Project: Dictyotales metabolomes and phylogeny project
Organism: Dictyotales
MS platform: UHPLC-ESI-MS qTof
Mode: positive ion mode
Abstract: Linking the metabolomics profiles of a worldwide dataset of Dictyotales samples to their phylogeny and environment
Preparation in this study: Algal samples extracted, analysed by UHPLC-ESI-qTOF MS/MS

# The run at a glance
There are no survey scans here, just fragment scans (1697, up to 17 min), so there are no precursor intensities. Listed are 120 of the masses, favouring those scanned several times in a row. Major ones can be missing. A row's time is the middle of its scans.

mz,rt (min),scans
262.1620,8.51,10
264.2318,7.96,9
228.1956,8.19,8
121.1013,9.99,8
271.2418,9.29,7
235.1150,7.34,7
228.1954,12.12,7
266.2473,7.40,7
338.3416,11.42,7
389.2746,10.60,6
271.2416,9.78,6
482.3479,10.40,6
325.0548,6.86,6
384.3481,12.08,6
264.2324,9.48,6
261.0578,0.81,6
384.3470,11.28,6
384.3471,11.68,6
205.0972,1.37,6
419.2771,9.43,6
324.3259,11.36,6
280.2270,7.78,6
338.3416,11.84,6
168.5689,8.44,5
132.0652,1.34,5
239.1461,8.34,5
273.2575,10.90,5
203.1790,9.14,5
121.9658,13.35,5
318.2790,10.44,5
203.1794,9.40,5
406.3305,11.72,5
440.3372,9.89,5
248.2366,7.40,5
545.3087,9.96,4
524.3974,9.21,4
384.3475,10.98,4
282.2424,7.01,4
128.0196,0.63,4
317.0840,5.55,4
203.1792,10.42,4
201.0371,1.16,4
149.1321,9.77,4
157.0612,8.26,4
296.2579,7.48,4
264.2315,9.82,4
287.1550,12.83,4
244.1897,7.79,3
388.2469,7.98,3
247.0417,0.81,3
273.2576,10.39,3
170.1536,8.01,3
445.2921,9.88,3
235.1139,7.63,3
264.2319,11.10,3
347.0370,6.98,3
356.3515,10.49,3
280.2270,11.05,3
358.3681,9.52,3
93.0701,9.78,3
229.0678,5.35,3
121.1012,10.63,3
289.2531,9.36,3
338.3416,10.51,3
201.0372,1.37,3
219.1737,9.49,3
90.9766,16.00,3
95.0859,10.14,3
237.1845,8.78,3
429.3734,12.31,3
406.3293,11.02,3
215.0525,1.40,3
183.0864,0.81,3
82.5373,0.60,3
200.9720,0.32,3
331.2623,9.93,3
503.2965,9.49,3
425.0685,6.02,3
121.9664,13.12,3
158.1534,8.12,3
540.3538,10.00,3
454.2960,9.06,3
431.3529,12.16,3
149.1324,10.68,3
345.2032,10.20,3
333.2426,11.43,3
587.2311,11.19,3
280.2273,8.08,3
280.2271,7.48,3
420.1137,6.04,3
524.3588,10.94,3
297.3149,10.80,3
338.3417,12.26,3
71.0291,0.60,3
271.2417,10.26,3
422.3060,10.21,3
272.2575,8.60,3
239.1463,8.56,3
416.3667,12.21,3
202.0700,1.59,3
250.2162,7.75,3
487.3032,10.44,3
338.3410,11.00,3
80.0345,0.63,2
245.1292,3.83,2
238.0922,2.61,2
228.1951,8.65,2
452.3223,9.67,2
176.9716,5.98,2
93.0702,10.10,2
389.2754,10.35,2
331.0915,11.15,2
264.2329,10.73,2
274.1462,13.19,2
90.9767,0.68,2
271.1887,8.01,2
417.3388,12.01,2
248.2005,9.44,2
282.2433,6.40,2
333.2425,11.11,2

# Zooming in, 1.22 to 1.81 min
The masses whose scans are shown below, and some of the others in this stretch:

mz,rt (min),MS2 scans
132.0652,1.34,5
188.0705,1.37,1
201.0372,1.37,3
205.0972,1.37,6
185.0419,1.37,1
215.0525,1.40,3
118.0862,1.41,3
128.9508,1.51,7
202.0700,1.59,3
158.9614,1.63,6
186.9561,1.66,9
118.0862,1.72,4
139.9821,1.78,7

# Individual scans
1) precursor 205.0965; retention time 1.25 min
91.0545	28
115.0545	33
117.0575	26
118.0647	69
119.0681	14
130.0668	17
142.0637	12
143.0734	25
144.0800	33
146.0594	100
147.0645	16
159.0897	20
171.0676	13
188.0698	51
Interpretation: C11H12N2O2, [M+H]+: Tryptophan or an isomer (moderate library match). NC(Cc1c[nH]c2ccccc12)C(=O)O.
Fragment ions: 188.0698: C11H10NO2+ (loss of NH3); 146.0594: C9H8NO+ (loss of C2H5NO); 144.0800: C10H10N+ (loss of CH3NO2); 143.0734: C10H9N+•; 118.0647: C8H8N+ (loss of C3H5NO2); 117.0575: C8H7N+•; 115.0545: C9H7+ (loss of C2H6N2O2); 91.0545: C7H7+ (loss of C4H6N2O2)

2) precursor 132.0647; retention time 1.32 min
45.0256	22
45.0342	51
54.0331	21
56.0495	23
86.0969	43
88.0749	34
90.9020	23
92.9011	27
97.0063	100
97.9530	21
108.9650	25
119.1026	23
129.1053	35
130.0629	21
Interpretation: Best ion formula, uncertain: C5H10NO3+. Some main peaks are unassigned, so the spectrum may be mixed.

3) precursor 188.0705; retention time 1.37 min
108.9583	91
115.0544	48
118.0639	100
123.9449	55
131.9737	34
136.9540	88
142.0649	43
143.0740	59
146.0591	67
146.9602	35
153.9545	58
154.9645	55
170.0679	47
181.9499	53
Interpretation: Comes out with scan 1, and together they fit one molecule, C11H12N2O2, as [M+H]+ there and [M+H-NH3]+ here. That would make the ion C11H10NO2+.

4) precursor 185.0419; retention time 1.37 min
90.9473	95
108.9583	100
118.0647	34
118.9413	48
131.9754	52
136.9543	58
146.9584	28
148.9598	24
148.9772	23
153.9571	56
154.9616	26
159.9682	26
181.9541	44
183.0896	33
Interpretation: No annotation.

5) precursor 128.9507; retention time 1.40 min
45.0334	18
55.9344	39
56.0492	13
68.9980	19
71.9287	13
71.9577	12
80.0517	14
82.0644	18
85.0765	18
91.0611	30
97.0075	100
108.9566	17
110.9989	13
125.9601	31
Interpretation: Best ion formula, uncertain: C2H3Cl2O2+. A better scan would help confirm this. Some main peaks are unassigned, so the spectrum may be mixed.

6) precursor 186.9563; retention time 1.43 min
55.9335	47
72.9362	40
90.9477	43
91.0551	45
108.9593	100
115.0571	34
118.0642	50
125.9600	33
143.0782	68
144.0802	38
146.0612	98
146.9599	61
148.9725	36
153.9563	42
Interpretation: Likely inorganic or metal-containing ion. A better scan would help confirm this. (p = 0.78)

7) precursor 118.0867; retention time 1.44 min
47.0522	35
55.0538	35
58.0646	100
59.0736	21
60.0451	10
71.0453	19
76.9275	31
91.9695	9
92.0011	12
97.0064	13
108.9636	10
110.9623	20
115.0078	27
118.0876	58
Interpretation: The ion is C5H12NO2+. A better scan would help confirm this.

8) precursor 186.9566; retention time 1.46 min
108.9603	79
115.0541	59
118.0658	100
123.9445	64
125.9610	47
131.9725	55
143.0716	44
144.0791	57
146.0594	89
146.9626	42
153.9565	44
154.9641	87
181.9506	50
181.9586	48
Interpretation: Likely inorganic or metal-containing ion. (p = 0.65)

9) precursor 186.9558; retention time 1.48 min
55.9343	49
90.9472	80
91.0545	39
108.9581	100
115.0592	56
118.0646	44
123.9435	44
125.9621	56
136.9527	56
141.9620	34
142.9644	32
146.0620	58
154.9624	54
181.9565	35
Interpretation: Likely inorganic or metal-containing ion. A better scan would help confirm this. (p = 0.78)

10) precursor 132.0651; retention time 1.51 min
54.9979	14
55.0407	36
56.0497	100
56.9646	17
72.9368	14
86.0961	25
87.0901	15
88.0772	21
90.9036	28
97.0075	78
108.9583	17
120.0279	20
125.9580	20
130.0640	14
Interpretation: The ion is C5H10NO3+.

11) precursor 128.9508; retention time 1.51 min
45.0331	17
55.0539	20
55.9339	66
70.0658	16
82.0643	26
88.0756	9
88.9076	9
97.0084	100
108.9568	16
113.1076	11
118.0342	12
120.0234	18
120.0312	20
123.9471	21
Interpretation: Not annotated.

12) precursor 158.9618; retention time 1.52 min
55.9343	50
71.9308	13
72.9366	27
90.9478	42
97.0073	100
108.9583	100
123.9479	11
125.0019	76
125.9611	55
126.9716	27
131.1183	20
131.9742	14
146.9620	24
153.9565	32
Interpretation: Likely salt cluster ion. (p = 0.80)

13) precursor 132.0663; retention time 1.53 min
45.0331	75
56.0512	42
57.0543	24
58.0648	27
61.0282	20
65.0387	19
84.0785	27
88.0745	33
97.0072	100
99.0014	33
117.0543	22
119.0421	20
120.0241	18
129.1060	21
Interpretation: By mass alone: 117.0543 C5H9O3+, 65.0387 C5H5+, 61.0282 C2H5O2+, 58.0648 C3H8N+, 45.0331 C2H5O+.

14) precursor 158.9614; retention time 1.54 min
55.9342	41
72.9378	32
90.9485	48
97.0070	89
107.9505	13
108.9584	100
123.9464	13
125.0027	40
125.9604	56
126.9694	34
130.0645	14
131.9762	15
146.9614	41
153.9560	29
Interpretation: Likely salt cluster ion. (p = 0.80)

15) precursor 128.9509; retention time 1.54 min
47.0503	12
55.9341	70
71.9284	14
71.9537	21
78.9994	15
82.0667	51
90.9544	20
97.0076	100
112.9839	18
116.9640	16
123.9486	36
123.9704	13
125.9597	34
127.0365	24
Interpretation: Best ion formula, uncertain: C2H3Cl2O2+. A better scan would help confirm this. Some main peaks are unassigned, so the spectrum may be mixed.

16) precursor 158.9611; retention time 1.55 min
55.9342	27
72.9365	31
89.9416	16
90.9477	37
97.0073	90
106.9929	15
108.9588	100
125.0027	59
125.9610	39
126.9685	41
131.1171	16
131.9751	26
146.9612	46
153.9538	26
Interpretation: Likely inorganic or metal-containing ion. (p = 0.80)

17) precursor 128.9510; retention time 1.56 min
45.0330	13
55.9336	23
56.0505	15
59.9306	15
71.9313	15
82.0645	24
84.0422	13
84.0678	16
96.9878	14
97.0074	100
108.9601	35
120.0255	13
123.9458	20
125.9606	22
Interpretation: Best ion formula, uncertain: C2H3Cl2O2+. A better scan would help confirm this. Some main peaks are unassigned, so the spectrum may be mixed.

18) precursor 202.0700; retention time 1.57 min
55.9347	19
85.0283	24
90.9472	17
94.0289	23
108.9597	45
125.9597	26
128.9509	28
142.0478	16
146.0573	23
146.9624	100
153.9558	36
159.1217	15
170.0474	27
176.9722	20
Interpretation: By mass alone: 94.0289 C5H4NO+, 85.0283 C4H5O2+.

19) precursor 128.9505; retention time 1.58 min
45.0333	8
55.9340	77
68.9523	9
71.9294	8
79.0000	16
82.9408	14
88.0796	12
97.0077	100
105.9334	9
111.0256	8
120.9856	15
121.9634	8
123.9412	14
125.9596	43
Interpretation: Best ion formula, uncertain: C2H3Cl2O2+. A better scan would help confirm this. Some main peaks are unassigned, so the spectrum may be mixed.

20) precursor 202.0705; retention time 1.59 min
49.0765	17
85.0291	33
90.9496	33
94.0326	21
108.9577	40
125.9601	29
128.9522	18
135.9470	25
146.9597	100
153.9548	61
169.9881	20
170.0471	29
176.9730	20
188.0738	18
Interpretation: Best ion formula, uncertain: C8H12NO5+. Some main peaks are unassigned, so the spectrum may be mixed.

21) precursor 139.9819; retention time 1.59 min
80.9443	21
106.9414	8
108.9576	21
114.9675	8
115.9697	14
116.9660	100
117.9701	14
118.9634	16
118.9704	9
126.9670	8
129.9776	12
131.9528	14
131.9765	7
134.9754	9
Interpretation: Likely inorganic or metal-containing ion. (p = 0.65)

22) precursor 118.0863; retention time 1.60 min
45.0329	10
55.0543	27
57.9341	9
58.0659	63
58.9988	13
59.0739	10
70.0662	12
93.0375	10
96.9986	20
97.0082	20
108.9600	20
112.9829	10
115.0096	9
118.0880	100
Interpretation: Precursor loses C2H4O2 to 58.0659. By mass alone: 58.0659 C3H8N+, 55.0543 C4H7+, 45.0329 C2H5O+.

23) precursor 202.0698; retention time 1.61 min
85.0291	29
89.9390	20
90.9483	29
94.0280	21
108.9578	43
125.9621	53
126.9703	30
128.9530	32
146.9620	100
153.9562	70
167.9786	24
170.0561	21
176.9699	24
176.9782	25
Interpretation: By mass alone: 85.0291 C4H5O2+.

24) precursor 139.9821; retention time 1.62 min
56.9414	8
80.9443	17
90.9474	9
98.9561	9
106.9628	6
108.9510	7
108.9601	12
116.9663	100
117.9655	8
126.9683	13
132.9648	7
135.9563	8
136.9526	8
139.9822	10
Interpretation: Likely inorganic or metal-containing ion. (p = 0.65)

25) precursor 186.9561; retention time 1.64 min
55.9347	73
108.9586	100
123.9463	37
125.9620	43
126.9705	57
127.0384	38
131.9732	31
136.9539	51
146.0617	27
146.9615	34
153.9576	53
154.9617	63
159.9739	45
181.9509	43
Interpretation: Likely inorganic or metal-containing ion. (p = 0.80)

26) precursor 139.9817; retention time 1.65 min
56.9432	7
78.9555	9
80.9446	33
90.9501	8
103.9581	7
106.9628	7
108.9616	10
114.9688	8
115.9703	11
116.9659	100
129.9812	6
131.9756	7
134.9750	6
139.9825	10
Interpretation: Likely inorganic or metal-containing ion. (p = 0.65)

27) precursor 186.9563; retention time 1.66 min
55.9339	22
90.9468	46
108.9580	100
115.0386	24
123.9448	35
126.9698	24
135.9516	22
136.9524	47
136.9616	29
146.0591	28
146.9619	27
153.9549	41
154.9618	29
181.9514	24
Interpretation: Likely inorganic or metal-containing ion. (p = 0.65)

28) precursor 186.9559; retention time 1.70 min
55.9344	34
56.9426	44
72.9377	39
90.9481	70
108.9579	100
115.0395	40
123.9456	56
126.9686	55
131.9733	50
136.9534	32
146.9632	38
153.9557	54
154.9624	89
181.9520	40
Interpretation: Likely inorganic or metal-containing ion. (p = 0.80)

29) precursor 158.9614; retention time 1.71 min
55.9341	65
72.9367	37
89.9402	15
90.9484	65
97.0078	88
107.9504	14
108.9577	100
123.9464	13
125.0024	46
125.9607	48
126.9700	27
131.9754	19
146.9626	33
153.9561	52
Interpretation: Likely salt cluster ion. (p = 0.80)

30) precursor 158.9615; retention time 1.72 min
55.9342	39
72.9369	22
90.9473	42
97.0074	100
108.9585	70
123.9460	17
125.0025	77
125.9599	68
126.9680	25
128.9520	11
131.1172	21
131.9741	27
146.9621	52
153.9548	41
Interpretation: Likely salt cluster ion. (p = 0.80)

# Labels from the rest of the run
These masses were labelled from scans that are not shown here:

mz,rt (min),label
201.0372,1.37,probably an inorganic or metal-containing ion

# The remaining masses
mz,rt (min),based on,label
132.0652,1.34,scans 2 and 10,tentatively C5H10NO3+ (the spectrum may be mixed)
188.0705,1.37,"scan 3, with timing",probably [M+H-NH3]+ of the molecule that gives 205.0972 (tentatively Tryptophan or an isomer)
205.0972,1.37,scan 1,"tentatively Tryptophan or an isomer, C11H12N2O2 [M+H]+"
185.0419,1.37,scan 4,unknown
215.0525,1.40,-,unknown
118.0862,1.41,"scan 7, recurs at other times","probably C5H12NO2+ (perhaps background, or a peak's tail)"
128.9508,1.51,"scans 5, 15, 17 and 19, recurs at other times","tentatively C2H3Cl2O2+ (the spectrum may be mixed) (perhaps background, or a peak's tail)"
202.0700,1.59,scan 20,tentatively C8H12NO5+ (the spectrum may be mixed)
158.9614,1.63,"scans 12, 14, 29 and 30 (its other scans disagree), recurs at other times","probably a salt cluster ion (perhaps background, or a peak's tail)"
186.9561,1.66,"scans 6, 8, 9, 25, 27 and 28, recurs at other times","probably an inorganic or metal-containing ion (perhaps background, or a peak's tail)"
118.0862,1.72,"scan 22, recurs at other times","unknown (perhaps background, or a peak's tail)"
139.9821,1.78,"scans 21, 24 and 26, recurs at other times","probably an inorganic or metal-containing ion (perhaps background, or a peak's tail)"

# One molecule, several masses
- At 1.37 min, 2 masses probably come from one molecule, tentatively Tryptophan or an isomer (C11H12N2O2): 205.0972 [M+H]+ and 188.0705 [M+H-NH3]+.